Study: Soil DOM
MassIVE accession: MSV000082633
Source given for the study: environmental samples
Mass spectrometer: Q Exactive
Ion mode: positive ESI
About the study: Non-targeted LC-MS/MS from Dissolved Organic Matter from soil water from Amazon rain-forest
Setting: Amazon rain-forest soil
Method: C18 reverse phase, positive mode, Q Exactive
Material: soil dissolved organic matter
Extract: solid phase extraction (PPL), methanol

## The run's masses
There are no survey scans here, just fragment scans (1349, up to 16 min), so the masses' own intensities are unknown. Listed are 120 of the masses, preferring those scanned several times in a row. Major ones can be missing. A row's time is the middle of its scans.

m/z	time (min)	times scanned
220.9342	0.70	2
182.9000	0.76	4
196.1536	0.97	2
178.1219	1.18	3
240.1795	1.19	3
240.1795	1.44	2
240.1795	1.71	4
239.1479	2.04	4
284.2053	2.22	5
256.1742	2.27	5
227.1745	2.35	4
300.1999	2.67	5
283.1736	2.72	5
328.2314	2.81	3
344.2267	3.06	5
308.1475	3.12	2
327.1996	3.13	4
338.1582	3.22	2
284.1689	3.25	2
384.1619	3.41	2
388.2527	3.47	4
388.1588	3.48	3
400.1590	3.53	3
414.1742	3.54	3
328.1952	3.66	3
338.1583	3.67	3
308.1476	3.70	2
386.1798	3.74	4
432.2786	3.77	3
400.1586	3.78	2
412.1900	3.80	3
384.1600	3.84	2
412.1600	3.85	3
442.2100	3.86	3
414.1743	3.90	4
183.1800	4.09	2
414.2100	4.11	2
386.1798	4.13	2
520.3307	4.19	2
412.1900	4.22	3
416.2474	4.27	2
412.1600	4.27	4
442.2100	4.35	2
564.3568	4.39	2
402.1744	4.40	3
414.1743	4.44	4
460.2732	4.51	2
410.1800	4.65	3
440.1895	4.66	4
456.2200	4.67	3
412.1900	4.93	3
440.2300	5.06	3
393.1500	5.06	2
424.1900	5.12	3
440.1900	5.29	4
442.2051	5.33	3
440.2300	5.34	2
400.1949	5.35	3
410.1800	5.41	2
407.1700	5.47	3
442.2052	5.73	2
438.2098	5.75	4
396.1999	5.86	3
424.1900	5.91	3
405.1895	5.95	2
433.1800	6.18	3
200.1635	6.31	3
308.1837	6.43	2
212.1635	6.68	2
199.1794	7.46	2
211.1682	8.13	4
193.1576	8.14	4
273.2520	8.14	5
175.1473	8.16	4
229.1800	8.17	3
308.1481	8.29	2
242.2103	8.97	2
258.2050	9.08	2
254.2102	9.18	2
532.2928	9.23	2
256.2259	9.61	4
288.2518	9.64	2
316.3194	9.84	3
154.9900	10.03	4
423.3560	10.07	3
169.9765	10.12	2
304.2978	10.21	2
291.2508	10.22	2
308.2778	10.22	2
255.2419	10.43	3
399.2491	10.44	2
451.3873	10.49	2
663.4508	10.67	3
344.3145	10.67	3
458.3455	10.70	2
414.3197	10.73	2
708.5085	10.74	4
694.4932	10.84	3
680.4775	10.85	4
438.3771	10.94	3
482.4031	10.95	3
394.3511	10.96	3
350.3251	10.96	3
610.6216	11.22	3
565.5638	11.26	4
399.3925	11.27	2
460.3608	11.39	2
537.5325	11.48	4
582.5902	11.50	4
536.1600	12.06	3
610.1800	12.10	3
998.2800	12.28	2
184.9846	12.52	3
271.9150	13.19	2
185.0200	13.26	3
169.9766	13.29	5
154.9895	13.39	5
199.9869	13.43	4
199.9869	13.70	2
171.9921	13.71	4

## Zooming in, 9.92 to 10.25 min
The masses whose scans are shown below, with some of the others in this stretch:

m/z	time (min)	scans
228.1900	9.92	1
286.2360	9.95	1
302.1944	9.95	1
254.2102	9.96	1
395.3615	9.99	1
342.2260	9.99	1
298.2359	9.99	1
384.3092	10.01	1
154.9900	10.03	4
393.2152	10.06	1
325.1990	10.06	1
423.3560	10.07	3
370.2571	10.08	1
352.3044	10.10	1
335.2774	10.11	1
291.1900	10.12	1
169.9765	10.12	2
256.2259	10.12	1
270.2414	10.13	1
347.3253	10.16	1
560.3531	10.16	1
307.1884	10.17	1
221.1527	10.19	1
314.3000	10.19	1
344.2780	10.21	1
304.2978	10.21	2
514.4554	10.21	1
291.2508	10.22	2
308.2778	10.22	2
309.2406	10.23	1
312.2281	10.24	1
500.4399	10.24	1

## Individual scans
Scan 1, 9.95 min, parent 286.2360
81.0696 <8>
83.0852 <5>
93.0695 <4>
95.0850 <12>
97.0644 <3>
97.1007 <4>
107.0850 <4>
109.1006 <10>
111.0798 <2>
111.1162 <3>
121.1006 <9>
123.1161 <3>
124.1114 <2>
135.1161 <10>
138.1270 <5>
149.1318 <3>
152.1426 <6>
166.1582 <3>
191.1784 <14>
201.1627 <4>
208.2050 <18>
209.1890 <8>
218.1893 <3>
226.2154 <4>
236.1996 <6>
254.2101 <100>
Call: Likely formula C16H31NO3 ([M+H]+, ion C16H32NO3+). Confidence 0.99.
Fragment ions:
m/z 254.2101 C15H28NO2+ (loss of CH4O)
m/z 236.1996 C15H26NO+
m/z 209.1890 C14H25O+ (loss of C2H7NO2)
m/z 208.2050 C14H26N+ (loss of C2H6O3)
m/z 191.1784 C14H23+
m/z 152.1426 C10H18N+
m/z 138.1270 C9H16N+
m/z 135.1161 C10H15+
m/z 121.1006 C9H13+
m/z 109.1006 C8H13+
m/z 107.0850 C8H11+
m/z 95.0850 C7H11+
m/z 83.0852 C6H11+
m/z 81.0696 C6H9+

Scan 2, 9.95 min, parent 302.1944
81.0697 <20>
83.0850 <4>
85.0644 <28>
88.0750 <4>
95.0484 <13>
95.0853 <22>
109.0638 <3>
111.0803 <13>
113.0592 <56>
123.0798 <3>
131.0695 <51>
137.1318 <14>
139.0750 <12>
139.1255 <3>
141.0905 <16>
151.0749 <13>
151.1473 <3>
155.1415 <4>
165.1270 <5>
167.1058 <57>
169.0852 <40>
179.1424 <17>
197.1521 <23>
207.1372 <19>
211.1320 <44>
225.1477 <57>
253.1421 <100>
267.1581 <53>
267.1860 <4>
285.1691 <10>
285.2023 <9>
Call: Ion formula C15H28NO5+; adduct and structure open. Confidence 1.00.
Fragment ions:
m/z 285.1691 C15H25O5+ (loss of NH3)
m/z 267.1581 C15H23O4+ (loss of H2O + NH3)
m/z 253.1421 C14H21O4+
m/z 225.1477 C13H21O3+ (loss of C2H7NO2)
m/z 211.1320 C12H19O3+ (loss of C3H9NO2)
m/z 207.1372 C13H19O2+
m/z 197.1521 C12H21O2+
m/z 179.1424 C12H19O+
m/z 169.0852 C9H13O3+
m/z 167.1058 C10H15O2+
m/z 165.1270 C11H17O+
m/z 155.1415 C10H19O+
m/z 151.0749 C9H11O2+
m/z 141.0905 C8H13O2+
m/z 139.0750 C8H11O2+
m/z 137.1318 C10H17+
m/z 131.0695 C6H11O3+
m/z 113.0592 C6H9O2+
m/z 111.0803 C7H11O+
m/z 95.0853 C7H11+
m/z 95.0484 C6H7O+
m/z 85.0644 C5H9O+
m/z 81.0697 C6H9+

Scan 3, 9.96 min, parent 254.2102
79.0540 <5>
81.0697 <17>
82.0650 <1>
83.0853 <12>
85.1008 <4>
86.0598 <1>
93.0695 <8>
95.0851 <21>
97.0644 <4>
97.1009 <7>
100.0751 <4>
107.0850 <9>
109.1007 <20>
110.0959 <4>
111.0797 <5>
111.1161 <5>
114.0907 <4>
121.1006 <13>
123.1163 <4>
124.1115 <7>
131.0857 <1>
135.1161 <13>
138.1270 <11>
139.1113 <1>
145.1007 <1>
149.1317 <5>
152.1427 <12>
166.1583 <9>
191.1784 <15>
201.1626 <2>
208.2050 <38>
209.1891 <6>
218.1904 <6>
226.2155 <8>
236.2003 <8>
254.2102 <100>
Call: Ion formula C15H28NO2+; adduct and structure open. Confidence 0.99.
Fragment ions:
m/z 254.2102 C15H28NO2+ (precursor)
m/z 236.2003 C15H26NO+ (loss of H2O)
m/z 226.2155 C14H28NO+ (loss of CO)
m/z 218.1904 C15H24N+ (loss of 2 H2O)
m/z 209.1891 C14H25O+ (loss of CH3NO)
m/z 208.2050 C14H26N+ (loss of CH2O2)
m/z 201.1626 C15H21+ (loss of 2 H2O + NH3)
m/z 191.1784 C14H23+ (loss of CH5NO2)
m/z 166.1583 C11H20N+ (loss of C4H8O2)
m/z 152.1427 C10H18N+
m/z 149.1317 C11H17+
m/z 138.1270 C9H16N+
m/z 135.1161 C10H15+
m/z 124.1115 C8H14N+
m/z 123.1163 C9H15+
m/z 121.1006 C9H13+
m/z 114.0907 C6H12NO+
m/z 111.1161 C8H15+
m/z 111.0797 C7H11O+
m/z 110.0959 C7H12N+
m/z 109.1007 C8H13+
m/z 107.0850 C8H11+
m/z 100.0751 C5H10NO+
m/z 97.1009 C7H13+
m/z 97.0644 C6H9O+
m/z 95.0851 C7H11+
m/z 93.0695 C7H9+
m/z 85.1008 C6H13+
m/z 83.0853 C6H11+
m/z 81.0697 C6H9+
m/z 79.0540 C6H7+

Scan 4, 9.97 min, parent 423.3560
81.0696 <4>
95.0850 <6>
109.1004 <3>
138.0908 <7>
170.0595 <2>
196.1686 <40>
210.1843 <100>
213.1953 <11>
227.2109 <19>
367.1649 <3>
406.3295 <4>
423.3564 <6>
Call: Ion formula C25H47N2O3+; adduct and structure open. Confidence 0.95.
Fragment ions:
m/z 423.3564 C25H47N2O3+ (precursor)
m/z 406.3295 C25H44NO3+ (loss of NH3)
m/z 227.2109 C13H27N2O+
m/z 213.1953 C12H25N2O+
m/z 210.1843 C13H24NO+
m/z 196.1686 C12H22NO+
m/z 138.0908 C8H12NO+
m/z 95.0850 C7H11+

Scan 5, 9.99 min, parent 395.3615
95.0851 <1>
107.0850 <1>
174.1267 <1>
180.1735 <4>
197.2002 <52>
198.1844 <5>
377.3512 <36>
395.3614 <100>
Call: Best ion formula, uncertain: C24H47N2O2+. Confidence 0.78.
Fragment ions:
m/z 395.3614 C24H47N2O2+ (precursor)
m/z 377.3512 C24H45N2O+ (loss of H2O)
m/z 198.1844 C12H24NO+
m/z 197.2002 C12H25N2+
m/z 180.1735 C12H22N+

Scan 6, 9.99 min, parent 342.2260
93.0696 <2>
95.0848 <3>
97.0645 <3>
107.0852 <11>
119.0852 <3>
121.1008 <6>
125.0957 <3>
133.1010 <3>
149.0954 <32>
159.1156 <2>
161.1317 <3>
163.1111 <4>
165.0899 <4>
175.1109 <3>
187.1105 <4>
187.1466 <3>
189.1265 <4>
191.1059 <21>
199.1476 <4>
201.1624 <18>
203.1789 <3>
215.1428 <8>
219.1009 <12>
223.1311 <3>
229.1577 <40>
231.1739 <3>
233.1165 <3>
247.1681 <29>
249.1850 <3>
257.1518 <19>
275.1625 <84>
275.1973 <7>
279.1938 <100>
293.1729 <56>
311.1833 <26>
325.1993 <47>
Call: Likely formula C18H28O5 ([M+NH4]+, ion C18H32NO5+). Confidence 0.99.
Fragment ions:
m/z 325.1993 C18H29O5+ (loss of NH3)
m/z 311.1833 C17H27O5+ (loss of CH5N)
m/z 293.1729 C17H25O4+
m/z 279.1938 C17H27O3+ (loss of CH5NO2)
m/z 275.1625 C17H23O3+
m/z 257.1518 C17H21O2+
m/z 247.1681 C16H23O2+
m/z 229.1577 C16H21O+
m/z 215.1428 C15H19O+
m/z 201.1624 C15H21+
m/z 165.0899 C10H13O2+
m/z 163.1111 C11H15O+
m/z 149.0954 C10H13O+
m/z 121.1008 C9H13+
m/z 107.0852 C8H11+

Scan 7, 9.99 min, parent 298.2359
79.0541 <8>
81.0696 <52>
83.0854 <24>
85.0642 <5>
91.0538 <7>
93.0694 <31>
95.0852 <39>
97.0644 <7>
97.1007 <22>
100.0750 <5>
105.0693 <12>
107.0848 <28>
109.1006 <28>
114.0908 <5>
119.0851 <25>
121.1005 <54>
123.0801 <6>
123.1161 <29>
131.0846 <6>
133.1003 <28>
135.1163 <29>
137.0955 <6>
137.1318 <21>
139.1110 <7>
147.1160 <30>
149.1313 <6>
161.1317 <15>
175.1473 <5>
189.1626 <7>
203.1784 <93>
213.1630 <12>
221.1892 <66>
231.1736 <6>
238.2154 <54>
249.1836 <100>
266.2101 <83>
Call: Ion formula C17H32NO3+; adduct and structure open. Confidence 0.97.
Fragment ions:
m/z 266.2101 C16H28NO2+ (loss of CH4O)
m/z 249.1836 C16H25O2+
m/z 238.2154 C15H28NO+ (loss of C2H4O2)
m/z 231.1736 C16H23O+
m/z 221.1892 C15H25O+ (loss of C2H7NO2)
m/z 213.1630 C16H21+
m/z 203.1784 C15H23+
m/z 189.1626 C14H21+
m/z 161.1317 C12H17+
m/z 149.1313 C11H17+
m/z 147.1160 C11H15+
m/z 139.1110 C9H15O+
m/z 137.1318 C10H17+
m/z 137.0955 C9H13O+
m/z 135.1163 C10H15+
m/z 133.1003 C10H13+
m/z 131.0846 C10H11+
m/z 123.1161 C9H15+
m/z 123.0801 C8H11O+
m/z 121.1005 C9H13+
m/z 119.0851 C9H11+
m/z 114.0908 C6H12NO+
m/z 109.1006 C8H13+
m/z 107.0848 C8H11+
m/z 105.0693 C8H9+
m/z 100.0750 C5H10NO+
m/z 97.1007 C7H13+
m/z 97.0644 C6H9O+
m/z 95.0852 C7H11+
m/z 93.0694 C7H9+
m/z 91.0538 C7H7+
m/z 85.0642 C5H9O+
m/z 83.0854 C6H11+
m/z 81.0696 C6H9+
m/z 79.0541 C6H7+

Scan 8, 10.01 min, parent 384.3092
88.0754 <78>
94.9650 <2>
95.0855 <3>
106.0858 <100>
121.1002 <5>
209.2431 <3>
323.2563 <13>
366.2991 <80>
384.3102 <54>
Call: Ion formula C22H42NO4+; adduct and structure open. Confidence 0.99.
Fragment ions:
m/z 384.3102 C22H42NO4+ (precursor)
m/z 366.2991 C22H40NO3+ (loss of H2O)
m/z 323.2563 C20H35O3+ (loss of C2H7NO)
m/z 121.1002 C9H13+
m/z 106.0858 C4H12NO2+
m/z 88.0754 C4H10NO+

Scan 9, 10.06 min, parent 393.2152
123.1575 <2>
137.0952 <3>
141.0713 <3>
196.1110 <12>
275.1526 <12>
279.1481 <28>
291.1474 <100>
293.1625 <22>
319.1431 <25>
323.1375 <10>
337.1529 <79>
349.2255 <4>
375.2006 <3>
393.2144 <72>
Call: Likely formula C24H28N2O3 ([M+H]+, ion C24H29N2O3+). Confidence 0.90.
Fragment ions:
m/z 393.2144 C24H29N2O3+ (precursor)
m/z 349.2255 C23H29N2O+ (loss of CO2)
m/z 337.1529 C20H21N2O3+ (loss of C4H8)
m/z 323.1375 C19H19N2O3+ (loss of C5H10)
m/z 319.1431 C20H19N2O2+ (loss of C4H10O)
m/z 293.1625 C19H21N2O+
m/z 291.1474 C19H19N2O+
m/z 279.1481 C18H19N2O+
m/z 275.1526 C19H19N2+
m/z 196.1110 C14H14N+

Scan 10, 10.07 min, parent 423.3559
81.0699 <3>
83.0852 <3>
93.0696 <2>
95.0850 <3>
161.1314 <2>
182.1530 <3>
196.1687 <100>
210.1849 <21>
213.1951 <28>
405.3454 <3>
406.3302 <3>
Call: Ion formula C25H47N2O3+; adduct and structure open. Confidence 0.95.
Fragment ions:
m/z 213.1951 C12H25N2O+
m/z 210.1849 C13H24NO+
m/z 196.1687 C12H22NO+

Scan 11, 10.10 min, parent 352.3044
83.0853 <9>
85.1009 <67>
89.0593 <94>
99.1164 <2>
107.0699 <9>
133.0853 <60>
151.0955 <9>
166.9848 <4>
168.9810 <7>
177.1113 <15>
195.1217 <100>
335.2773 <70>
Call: Likely formula C18H38O5 ([M+NH4]+, ion C18H42NO5+). Confidence 0.99. Likely class: Organooxygen compounds.
Fragment ions:
m/z 335.2773 C18H39O5+ (loss of NH3)
m/z 195.1217 C8H19O5+
m/z 151.0955 C6H15O4+
m/z 107.0699 C4H11O3+
m/z 85.1009 C6H13+
m/z 83.0853 C6H11+
Candidates for C18H38O5 [M+NH4]+, with the chance of each:
2-[2-[2-(2-decoxyethoxy)ethoxy]ethoxy]ethanol, CCCCCCCCCCOCCOCCOCCOCCO, p=0.37
2-[2-[2-[2-(8-methylnonoxy)ethoxy]ethoxy]ethoxy]ethanol, CC(C)CCCCCCCOCCOCCOCCOCCO, p=0.05
other, p=0.58

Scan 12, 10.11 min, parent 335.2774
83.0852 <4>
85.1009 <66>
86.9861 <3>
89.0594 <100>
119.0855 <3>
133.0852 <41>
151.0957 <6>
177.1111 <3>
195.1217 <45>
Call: Appears at about the same time as scan 11, and together they fit one molecule, C18H38O5, as [M+NH4]+ there and [M+H]+ here. The ion is then C18H39O5+.
Fragment ions:
m/z 195.1217 C8H19O5+
m/z 151.0957 C6H15O4+
m/z 85.1009 C6H13+
m/z 83.0852 C6H11+

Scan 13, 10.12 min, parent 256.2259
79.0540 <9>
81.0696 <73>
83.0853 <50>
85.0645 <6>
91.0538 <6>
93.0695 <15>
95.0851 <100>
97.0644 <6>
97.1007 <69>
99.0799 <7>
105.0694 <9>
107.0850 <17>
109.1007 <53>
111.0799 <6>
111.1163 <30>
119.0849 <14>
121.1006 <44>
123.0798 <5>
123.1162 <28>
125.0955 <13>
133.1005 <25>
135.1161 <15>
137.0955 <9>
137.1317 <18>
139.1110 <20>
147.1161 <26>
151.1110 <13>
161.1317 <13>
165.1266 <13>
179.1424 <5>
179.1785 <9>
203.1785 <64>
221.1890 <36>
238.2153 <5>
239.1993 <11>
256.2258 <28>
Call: Ion formula C15H30NO2+; adduct and structure open. Confidence 0.99.
Fragment ions:
m/z 256.2258 C15H30NO2+ (precursor)
m/z 239.1993 C15H27O2+ (loss of NH3)
m/z 238.2153 C15H28NO+ (loss of H2O)
m/z 221.1890 C15H25O+ (loss of H2O + NH3)
m/z 203.1785 C15H23+ (loss of 2 H2O + NH3)
m/z 179.1785 C13H23+ (loss of C2H7NO2)
m/z 179.1424 C12H19O+
m/z 161.1317 C12H17+
m/z 139.1110 C9H15O+
m/z 137.1317 C10H17+
m/z 137.0955 C9H13O+
m/z 135.1161 C10H15+
m/z 133.1005 C10H13+
m/z 125.0955 C8H13O+
m/z 123.1162 C9H15+
m/z 123.0798 C8H11O+
m/z 121.1006 C9H13+
m/z 119.0849 C9H11+
m/z 111.1163 C8H15+
m/z 111.0799 C7H11O+
m/z 109.1007 C8H13+
m/z 107.0850 C8H11+
m/z 105.0694 C8H9+
m/z 99.0799 C6H11O+
m/z 97.1007 C7H13+
m/z 97.0644 C6H9O+
m/z 95.0851 C7H11+
m/z 93.0695 C7H9+
m/z 91.0538 C7H7+
m/z 85.0645 C5H9O+
m/z 83.0853 C6H11+
m/z 81.0696 C6H9+
m/z 79.0540 C6H7+

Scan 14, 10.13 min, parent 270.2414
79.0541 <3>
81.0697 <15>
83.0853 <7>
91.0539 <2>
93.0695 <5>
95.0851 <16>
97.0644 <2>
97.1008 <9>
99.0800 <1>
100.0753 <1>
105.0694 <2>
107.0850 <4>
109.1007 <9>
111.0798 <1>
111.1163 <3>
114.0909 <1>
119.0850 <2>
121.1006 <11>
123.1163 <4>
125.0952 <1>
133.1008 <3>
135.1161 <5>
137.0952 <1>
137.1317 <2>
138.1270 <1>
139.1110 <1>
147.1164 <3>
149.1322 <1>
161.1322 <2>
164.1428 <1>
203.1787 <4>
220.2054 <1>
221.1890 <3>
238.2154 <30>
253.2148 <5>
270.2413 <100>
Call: Ion formula C16H32NO2+; adduct and structure open. Confidence 1.00.
Fragment ions:
m/z 270.2413 C16H32NO2+ (precursor)
m/z 253.2148 C16H29O2+ (loss of NH3)
m/z 238.2154 C15H28NO+ (loss of CH4O)
m/z 221.1890 C15H25O+
m/z 203.1787 C15H23+
m/z 147.1164 C11H15+
m/z 137.1317 C10H17+
m/z 135.1161 C10H15+
m/z 133.1008 C10H13+
m/z 125.0952 C8H13O+
m/z 123.1163 C9H15+
m/z 121.1006 C9H13+
m/z 119.0850 C9H11+
m/z 111.1163 C8H15+
m/z 109.1007 C8H13+
m/z 107.0850 C8H11+
m/z 105.0694 C8H9+
m/z 100.0753 C5H10NO+
m/z 97.1008 C7H13+
m/z 97.0644 C6H9O+
m/z 95.0851 C7H11+
m/z 93.0695 C7H9+
m/z 91.0539 C7H7+
m/z 83.0853 C6H11+
m/z 81.0697 C6H9+
m/z 79.0541 C6H7+

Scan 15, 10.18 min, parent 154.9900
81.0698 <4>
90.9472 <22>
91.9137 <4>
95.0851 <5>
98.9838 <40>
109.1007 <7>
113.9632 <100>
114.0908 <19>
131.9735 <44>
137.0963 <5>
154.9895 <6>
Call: Reads as inorganic or metal-containing ion. Confidence 0.80.

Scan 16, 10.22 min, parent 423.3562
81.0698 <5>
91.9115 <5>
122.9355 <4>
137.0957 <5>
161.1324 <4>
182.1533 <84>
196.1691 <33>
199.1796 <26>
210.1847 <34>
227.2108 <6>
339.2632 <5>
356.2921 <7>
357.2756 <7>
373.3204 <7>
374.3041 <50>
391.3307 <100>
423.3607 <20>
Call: Ion formula C25H47N2O3+; adduct and structure open. Confidence 0.94.
Fragment ions:
m/z 423.3607 C25H47N2O3+ (precursor)
m/z 391.3307 C24H43N2O2+ (loss of CH4O)
m/z 374.3041 C24H40NO2+
m/z 373.3204 C24H41N2O+
m/z 356.2921 C24H38NO+
m/z 339.2632 C19H35N2O3+ (loss of C6H12)
m/z 227.2108 C13H27N2O+
m/z 210.1847 C13H24NO+
m/z 199.1796 C11H23N2O+
m/z 196.1691 C12H22NO+
m/z 182.1533 C11H20NO+
m/z 137.0957 C9H13O+
m/z 81.0698 C6H9+

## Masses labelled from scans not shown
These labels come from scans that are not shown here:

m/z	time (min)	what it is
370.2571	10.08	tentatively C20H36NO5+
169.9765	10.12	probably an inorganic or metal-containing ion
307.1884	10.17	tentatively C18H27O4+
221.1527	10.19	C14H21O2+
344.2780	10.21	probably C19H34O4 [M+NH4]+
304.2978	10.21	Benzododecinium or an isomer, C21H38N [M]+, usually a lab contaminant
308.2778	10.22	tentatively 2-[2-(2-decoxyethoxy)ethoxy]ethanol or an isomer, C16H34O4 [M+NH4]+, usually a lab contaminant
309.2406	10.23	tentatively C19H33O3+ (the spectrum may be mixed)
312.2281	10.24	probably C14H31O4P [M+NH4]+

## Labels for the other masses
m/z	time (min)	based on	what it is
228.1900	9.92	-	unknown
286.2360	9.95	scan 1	probably C16H31NO3 [M+H]+
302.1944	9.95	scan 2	C15H28NO5+
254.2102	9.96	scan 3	C15H28NO2+
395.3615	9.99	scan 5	tentatively C24H47N2O2+
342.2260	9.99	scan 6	probably C18H28O5 [M+NH4]+
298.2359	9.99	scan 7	C17H32NO3+
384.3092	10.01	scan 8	C22H42NO4+
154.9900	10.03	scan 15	probably an inorganic or metal-containing ion
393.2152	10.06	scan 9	probably C24H28N2O3 [M+H]+
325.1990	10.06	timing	probably [M+H]+ of the molecule that gives 342.2260 (C18H28O5)
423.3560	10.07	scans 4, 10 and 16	C25H47N2O3+
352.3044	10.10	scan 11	probably C18H38O5 [M+NH4]+
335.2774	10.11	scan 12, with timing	probably [M+H]+ of the molecule that gives 352.3044 (C18H38O5)
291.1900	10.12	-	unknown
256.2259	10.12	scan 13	C15H30NO2+
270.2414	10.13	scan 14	C16H32NO2+
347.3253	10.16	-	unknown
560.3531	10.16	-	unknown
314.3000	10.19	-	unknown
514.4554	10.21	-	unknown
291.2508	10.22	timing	probably [M+H]+ of the molecule that gives 308.2778 (tentatively 2-[2-(2-decoxyethoxy)ethoxy]ethanol or an isomer), usually a lab contaminant
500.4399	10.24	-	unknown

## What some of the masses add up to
- At 9.99 min, 2 masses probably come from one molecule, C18H28O5: 342.2260 [M+NH4]+ and 325.1990 [M+H]+.
- At 10.10 min, 2 masses probably come from one molecule, C18H38O5: 352.3044 [M+NH4]+ and 335.2774 [M+H]+.
- At 10.22 min, 2 masses probably come from one molecule, tentatively 2-[2-(2-decoxyethoxy)ethoxy]ethanol or an isomer (C16H34O4), usually a lab contaminant: 308.2778 [M+NH4]+ and 291.2508 [M+H]+.